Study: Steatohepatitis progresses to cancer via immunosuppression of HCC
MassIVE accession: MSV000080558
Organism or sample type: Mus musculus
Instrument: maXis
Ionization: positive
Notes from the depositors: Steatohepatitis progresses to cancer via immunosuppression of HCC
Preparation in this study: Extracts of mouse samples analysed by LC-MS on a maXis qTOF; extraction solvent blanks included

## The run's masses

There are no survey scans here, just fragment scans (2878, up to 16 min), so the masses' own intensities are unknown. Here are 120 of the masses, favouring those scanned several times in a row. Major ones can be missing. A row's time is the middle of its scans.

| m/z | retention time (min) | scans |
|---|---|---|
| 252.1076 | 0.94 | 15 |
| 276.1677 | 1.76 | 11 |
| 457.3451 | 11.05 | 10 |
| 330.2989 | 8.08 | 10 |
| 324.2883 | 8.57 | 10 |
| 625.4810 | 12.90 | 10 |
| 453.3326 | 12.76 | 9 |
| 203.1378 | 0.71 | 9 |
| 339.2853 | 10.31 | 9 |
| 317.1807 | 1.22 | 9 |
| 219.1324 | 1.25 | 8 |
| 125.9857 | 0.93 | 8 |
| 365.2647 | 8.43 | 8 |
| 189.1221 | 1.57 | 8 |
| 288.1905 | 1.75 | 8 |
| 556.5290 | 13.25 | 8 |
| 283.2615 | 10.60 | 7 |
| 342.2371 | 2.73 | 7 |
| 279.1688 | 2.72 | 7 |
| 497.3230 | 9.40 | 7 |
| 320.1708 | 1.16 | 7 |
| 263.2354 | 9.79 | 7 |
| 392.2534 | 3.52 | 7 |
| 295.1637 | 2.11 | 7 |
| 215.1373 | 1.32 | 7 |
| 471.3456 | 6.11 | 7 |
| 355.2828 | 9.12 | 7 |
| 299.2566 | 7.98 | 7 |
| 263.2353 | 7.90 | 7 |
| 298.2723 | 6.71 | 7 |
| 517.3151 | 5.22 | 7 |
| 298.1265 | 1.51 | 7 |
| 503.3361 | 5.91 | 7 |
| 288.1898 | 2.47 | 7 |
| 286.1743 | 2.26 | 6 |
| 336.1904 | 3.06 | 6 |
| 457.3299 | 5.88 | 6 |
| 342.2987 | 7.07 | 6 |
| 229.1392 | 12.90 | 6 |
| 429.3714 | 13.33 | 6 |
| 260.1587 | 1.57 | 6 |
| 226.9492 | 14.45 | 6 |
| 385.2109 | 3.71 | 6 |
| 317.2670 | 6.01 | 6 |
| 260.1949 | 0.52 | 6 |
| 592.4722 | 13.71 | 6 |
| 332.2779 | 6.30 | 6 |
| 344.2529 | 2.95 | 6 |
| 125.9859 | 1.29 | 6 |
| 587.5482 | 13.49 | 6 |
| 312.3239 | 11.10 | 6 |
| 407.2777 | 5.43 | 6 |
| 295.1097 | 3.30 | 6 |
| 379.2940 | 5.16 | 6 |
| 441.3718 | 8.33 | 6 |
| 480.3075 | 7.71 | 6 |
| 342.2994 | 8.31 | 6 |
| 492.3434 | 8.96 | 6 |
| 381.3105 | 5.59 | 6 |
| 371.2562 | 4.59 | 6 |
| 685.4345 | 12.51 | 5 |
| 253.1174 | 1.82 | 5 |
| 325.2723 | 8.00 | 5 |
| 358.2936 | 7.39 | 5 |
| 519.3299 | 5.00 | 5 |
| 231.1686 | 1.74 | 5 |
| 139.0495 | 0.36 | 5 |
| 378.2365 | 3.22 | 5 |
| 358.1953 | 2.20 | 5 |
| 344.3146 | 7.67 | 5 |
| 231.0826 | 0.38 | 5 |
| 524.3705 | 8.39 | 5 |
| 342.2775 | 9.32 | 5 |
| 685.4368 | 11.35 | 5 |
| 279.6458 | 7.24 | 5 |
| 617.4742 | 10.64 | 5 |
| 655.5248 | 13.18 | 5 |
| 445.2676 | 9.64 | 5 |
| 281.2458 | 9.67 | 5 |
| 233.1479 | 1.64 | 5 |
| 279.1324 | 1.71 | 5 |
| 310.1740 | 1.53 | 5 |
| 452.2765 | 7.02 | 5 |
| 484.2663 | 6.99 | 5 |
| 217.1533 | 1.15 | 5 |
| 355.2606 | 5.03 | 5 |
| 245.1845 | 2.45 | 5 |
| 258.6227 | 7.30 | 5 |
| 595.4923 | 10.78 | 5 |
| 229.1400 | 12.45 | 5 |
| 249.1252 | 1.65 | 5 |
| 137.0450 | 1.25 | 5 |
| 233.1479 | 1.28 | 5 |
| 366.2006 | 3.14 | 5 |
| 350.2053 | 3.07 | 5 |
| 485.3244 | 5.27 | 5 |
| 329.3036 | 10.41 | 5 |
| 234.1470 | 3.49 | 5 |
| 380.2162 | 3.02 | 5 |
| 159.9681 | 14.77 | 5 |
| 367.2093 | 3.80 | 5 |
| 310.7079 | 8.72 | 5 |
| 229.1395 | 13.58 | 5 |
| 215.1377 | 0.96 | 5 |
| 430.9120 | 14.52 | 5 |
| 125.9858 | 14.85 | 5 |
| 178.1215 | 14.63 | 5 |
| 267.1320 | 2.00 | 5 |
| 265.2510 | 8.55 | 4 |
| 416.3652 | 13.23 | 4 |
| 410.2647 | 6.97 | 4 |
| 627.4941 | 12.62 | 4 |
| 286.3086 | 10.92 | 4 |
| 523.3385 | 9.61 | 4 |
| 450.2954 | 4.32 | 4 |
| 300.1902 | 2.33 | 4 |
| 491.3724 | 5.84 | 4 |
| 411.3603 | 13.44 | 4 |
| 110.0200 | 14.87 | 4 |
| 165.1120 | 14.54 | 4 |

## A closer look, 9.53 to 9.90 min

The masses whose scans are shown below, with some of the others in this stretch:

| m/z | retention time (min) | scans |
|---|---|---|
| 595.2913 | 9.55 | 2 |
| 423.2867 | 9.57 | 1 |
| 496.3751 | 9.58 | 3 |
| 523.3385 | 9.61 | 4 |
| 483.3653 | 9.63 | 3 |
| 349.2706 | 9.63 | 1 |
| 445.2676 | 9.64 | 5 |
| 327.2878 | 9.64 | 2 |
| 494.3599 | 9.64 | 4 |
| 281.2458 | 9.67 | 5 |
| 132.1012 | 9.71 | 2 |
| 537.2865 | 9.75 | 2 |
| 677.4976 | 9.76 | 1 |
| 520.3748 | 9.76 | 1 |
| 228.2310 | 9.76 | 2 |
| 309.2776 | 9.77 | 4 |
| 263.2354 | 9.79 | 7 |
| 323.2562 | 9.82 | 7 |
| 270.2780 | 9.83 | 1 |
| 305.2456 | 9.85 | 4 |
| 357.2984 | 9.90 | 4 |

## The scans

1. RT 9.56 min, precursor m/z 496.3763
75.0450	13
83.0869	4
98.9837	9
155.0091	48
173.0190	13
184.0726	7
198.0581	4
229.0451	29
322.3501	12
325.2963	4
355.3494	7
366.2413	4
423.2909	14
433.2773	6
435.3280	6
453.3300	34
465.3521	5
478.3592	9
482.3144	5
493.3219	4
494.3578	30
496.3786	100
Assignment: Tentative formulas, best first: C25H55NO6P+, score 0.08. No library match.

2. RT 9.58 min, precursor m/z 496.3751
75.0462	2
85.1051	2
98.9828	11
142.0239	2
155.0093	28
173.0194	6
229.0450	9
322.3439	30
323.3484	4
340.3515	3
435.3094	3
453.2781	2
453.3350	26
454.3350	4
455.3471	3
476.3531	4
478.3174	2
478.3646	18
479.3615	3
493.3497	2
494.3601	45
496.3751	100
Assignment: The ion is C25H55NO6P+.
Peak formulas, by exact mass:
- 496.3751 C25H55NO6P+ (precursor)
- 478.3646 C25H53NO5P+ (H2O lost)
- 455.3471 C23H52O6P+ (C2H3N lost)
- 453.3350 C23H50O6P+ (C2H5N lost)
- 322.3439 C22H44N+
- 173.0194 C3H10O6P+
- 155.0093 C3H8O5P+
- 98.9828 H4O4P+

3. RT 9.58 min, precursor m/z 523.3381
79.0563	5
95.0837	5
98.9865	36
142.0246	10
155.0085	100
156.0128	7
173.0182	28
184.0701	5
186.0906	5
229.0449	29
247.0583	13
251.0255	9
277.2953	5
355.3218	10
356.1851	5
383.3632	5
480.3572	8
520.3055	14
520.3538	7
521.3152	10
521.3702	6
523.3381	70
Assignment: Best ion formula, uncertain: C26H52O8P+. Likely class: Glycerophospholipids.
Peak formulas, by exact mass:
- 523.3381 C26H52O8P+ (precursor)
- 229.0449 C6H14O7P+
- 155.0085 C3H8O5P+
- 95.0837 C7H11+

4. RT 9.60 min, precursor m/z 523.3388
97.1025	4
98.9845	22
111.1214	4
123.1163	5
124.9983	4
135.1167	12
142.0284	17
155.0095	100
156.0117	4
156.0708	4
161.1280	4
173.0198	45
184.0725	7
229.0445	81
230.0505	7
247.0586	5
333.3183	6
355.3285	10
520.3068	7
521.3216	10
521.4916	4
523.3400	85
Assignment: Best ion formula, uncertain: C26H52O8P+.
Peak formulas, by exact mass:
- 523.3400 C26H52O8P+ (precursor)
- 229.0445 C6H14O7P+
- 173.0198 C3H10O6P+
- 155.0095 C3H8O5P+
- 135.1167 C10H15+
- 123.1163 C9H15+
- 98.9845 H4O4P+

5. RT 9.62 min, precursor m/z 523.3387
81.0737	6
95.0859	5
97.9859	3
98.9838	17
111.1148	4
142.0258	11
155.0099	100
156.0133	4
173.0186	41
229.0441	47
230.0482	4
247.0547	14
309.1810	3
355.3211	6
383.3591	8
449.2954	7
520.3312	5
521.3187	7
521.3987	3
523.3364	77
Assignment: Best ion formula, uncertain: C26H52O8P+.
Peak formulas, by exact mass:
- 523.3364 C26H52O8P+ (precursor)
- 355.3211 C22H43O3+
- 229.0441 C6H14O7P+
- 173.0186 C3H10O6P+
- 155.0099 C3H8O5P+
- 98.9838 H4O4P+
- 95.0859 C7H11+

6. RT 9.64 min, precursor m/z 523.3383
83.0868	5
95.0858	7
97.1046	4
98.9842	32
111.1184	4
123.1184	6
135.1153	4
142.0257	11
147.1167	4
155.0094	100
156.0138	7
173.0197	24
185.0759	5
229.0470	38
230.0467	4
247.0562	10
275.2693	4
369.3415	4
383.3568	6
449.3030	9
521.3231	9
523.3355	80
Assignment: Best ion formula, uncertain: C26H52O8P+.
Peak formulas, by exact mass:
- 523.3355 C26H52O8P+ (precursor)
- 449.3030 C23H46O6P+ (C3H6O2 lost)
- 247.0562 C6H16O8P+
- 173.0197 C3H10O6P+
- 155.0094 C3H8O5P+
- 147.1167 C11H15+
- 135.1153 C10H15+
- 98.9842 H4O4P+
- 95.0858 C7H11+

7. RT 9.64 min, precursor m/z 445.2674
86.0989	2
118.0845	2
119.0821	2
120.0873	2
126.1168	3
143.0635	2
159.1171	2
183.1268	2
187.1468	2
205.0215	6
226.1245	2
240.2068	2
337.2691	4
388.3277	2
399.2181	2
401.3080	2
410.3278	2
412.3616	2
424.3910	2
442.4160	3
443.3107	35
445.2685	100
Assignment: Best ion formula, uncertain: C21H43NaO6P+. This ion alone may not settle the call.

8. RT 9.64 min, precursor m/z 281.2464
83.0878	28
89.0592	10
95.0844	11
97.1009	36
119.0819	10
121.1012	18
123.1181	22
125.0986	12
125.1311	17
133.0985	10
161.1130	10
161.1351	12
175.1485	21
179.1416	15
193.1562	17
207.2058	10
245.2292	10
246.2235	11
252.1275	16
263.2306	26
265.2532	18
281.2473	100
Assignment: The ion is C18H33O2+.

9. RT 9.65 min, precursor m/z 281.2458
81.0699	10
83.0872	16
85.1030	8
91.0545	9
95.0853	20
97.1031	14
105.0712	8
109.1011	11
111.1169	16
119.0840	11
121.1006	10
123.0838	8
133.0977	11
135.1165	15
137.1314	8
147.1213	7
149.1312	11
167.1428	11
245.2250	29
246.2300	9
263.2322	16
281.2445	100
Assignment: The ion is C18H33O2+.

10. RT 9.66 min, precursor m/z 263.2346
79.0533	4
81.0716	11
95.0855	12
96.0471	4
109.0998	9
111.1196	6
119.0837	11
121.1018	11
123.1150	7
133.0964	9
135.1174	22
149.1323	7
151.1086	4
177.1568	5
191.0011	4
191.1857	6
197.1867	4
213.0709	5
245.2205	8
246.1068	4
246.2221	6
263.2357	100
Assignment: The ion is C18H31O+.

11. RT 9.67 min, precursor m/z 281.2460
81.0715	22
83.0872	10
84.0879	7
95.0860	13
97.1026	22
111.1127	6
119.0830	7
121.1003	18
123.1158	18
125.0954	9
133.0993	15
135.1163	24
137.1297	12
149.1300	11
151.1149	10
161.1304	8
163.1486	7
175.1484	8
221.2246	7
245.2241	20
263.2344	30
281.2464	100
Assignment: The ion is C18H33O2+.

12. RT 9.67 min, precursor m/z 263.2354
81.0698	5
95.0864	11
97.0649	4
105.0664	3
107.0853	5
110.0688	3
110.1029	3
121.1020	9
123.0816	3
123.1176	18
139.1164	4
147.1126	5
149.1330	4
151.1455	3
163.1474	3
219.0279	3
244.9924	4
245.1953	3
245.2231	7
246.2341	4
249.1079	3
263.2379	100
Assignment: The ion is C18H31O+.

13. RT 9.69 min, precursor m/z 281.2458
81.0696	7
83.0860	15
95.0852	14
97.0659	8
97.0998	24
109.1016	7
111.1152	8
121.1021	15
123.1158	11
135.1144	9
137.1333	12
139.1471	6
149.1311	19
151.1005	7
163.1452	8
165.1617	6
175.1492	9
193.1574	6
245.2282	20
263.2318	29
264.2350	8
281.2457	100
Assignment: The ion is C18H33O2+. This scan alone may not settle the call.

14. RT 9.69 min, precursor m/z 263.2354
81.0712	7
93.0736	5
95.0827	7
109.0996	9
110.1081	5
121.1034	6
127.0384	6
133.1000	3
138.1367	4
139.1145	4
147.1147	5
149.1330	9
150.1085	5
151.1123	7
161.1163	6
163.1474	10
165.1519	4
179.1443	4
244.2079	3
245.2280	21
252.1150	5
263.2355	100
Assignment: The ion is C18H31O+.

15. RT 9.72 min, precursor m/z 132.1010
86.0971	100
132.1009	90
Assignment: C6H14NO2+; most likely C6H13NO2 as [M+H]+. No structure assigned.
Peak formulas, by exact mass:
- 132.1009 C6H14NO2+ (precursor)
- 86.0971 C5H12N+ (CH2O2 lost)

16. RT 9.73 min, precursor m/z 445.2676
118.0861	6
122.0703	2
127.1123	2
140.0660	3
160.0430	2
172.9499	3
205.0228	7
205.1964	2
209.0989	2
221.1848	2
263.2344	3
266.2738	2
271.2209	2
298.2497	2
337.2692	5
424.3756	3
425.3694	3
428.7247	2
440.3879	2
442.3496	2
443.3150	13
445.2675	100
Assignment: Best ion formula, uncertain: C21H43NaO6P+. This ion alone may not settle the call.

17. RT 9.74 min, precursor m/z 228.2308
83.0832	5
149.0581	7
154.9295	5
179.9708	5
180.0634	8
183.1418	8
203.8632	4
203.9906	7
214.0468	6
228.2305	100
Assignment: The ion is C14H30NO+. This scan alone may not settle the call.

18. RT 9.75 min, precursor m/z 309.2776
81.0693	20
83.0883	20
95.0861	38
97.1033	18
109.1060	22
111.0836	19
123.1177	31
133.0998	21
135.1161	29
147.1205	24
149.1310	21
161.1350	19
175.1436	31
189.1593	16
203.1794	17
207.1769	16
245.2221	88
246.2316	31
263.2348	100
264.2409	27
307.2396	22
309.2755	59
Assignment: Likely the lipid FA 18:2 ethyl ester (C20H36O2, [M+H]+). Some main peaks are unassigned, so the spectrum may be mixed.

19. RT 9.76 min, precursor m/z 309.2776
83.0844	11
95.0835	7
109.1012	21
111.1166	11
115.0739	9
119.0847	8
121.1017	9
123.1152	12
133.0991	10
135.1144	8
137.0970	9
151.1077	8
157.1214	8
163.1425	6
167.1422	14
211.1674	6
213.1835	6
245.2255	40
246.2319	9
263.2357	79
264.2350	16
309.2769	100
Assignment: C20H37O2+; most likely C20H36O2 as [M+H]+. No structure assigned.
Peak formulas, by exact mass:
- 309.2769 C20H37O2+ (precursor)
- 263.2357 C18H31O+ (C2H6O lost)
- 245.2255 C18H29+
- 213.1835 C13H25O2+ (C7H12 lost)
- 211.1674 C13H23O2+ (C7H14 lost)
- 167.1422 C11H19O+
- 157.1214 C9H17O2+
- 133.0991 C10H13+
- 123.1152 C9H15+
- 121.1017 C9H13+
- 119.0847 C9H11+
- 115.0739 C6H11O2+
- 111.1166 C8H15+
- 109.1012 C8H13+
- 83.0844 C6H11+

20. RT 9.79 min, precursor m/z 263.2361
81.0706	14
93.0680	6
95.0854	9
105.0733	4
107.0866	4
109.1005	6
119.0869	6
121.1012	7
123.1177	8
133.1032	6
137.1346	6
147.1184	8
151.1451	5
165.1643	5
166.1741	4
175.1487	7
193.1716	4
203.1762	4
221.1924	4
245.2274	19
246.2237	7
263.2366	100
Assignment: The ion is C18H31O+. This scan alone may not settle the call.

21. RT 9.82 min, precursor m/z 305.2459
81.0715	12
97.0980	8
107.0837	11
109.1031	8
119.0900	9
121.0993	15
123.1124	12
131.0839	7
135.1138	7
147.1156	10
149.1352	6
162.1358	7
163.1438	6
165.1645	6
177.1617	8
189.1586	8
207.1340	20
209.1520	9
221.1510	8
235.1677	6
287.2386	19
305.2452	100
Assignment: The ion is C20H33O2+.

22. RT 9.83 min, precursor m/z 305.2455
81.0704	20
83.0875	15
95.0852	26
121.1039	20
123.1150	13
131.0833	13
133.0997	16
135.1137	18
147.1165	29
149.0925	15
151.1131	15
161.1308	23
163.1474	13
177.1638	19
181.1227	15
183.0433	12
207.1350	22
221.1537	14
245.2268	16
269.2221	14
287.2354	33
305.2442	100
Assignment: The ion is C20H33O2+.
Peak formulas, by exact mass:
- 305.2442 C20H33O2+ (precursor)
- 287.2354 C20H31O+ (H2O lost)
- 245.2268 C18H29+ (C2H4O2 lost)
- 221.1537 C14H21O2+ (C6H12 lost)
- 181.1227 C11H17O2+
- 177.1638 C13H21+
- 163.1474 C12H19+
- 161.1308 C12H17+
- 147.1165 C11H15+
- 133.0997 C10H13+
- 123.1150 C9H15+
- 95.0852 C7H11+
- 81.0704 C6H9+

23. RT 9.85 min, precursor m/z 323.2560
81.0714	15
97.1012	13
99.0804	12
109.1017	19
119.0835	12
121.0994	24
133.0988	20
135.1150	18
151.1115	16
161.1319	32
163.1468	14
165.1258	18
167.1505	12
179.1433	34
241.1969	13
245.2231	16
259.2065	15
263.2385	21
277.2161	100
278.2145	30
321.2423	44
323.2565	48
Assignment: C20H35O3+; most likely C20H34O3 as [M+H]+. No structure assigned.
Chance of each structure for C20H34O3 [M+H]+:
- acetyl (9Z,12Z)-octadeca-9,12-dienoate, CCCCCC=CCC=CCCCCCCCC(=O)OC(C)=O, p=6%
- other, p=94%
Peak formulas, by exact mass:
- 323.2565 C20H35O3+ (precursor)
- 277.2161 C18H29O2+ (C2H6O lost)
- 245.2231 C18H29+ (C2H6O3 lost)
- 179.1433 C12H19O+
- 165.1258 C11H17O+
- 163.1468 C12H19+
- 161.1319 C12H17+
- 151.1115 C10H15O+
- 135.1150 C10H15+
- 121.0994 C9H13+
- 119.0835 C9H11+
- 109.1017 C8H13+
- 99.0804 C6H11O+
- 97.1012 C7H13+

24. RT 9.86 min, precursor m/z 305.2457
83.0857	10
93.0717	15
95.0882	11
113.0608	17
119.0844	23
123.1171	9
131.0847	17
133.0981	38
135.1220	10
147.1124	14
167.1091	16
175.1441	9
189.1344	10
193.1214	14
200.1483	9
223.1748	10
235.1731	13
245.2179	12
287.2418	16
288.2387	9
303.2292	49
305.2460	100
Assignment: The ion is C20H33O2+.

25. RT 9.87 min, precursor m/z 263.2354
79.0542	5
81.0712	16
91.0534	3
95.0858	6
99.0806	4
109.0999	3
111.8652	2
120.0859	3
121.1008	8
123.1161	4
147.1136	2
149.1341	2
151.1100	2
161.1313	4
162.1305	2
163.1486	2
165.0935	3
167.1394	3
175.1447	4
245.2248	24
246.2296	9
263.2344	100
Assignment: C18H31O+; most likely C18H32O2 as [M+H-H2O]+. No structure assigned. Likely class: Fatty Acyls.
Peak formulas, by exact mass:
- 263.2344 C18H31O+ (precursor)
- 245.2248 C18H29+ (H2O lost)
- 163.1486 C12H19+
- 161.1313 C12H17+
- 151.1100 C10H15O+
- 123.1161 C9H15+
- 121.1008 C9H13+
- 109.0999 C8H13+
- 99.0806 C6H11O+
- 95.0858 C7H11+
- 91.0534 C7H7+
- 79.0542 C6H7+

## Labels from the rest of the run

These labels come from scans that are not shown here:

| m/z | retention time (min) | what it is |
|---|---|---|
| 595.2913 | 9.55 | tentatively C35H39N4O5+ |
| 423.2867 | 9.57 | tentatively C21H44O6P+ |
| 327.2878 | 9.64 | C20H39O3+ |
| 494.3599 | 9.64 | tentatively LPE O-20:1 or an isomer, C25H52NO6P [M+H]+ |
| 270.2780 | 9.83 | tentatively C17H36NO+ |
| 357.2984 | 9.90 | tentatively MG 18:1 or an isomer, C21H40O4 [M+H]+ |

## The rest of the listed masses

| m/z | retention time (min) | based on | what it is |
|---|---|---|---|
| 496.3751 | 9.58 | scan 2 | C25H55NO6P+ |
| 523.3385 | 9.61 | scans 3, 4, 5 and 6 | tentatively C26H52O8P+ |
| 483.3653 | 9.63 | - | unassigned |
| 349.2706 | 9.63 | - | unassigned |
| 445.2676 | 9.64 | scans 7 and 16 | tentatively C21H43NaO6P+ |
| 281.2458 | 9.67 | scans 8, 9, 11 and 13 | probably C18H33O2+ |
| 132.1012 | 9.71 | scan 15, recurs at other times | probably C6H13NO2 [M+H]+ (perhaps background, or a peak's tail) |
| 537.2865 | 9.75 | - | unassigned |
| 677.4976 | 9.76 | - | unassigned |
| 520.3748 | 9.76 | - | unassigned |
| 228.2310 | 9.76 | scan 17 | probably C14H30NO+ |
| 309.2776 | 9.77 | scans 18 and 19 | likely FA 18:2 ethyl ester, C20H36O2 [M+H]+ (the spectrum may be mixed) |
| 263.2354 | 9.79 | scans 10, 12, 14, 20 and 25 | probably C18H32O2 [M+H-H2O]+ |
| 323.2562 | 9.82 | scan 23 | probably C20H34O3 [M+H]+ |
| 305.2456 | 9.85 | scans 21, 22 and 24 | probably C20H33O2+ |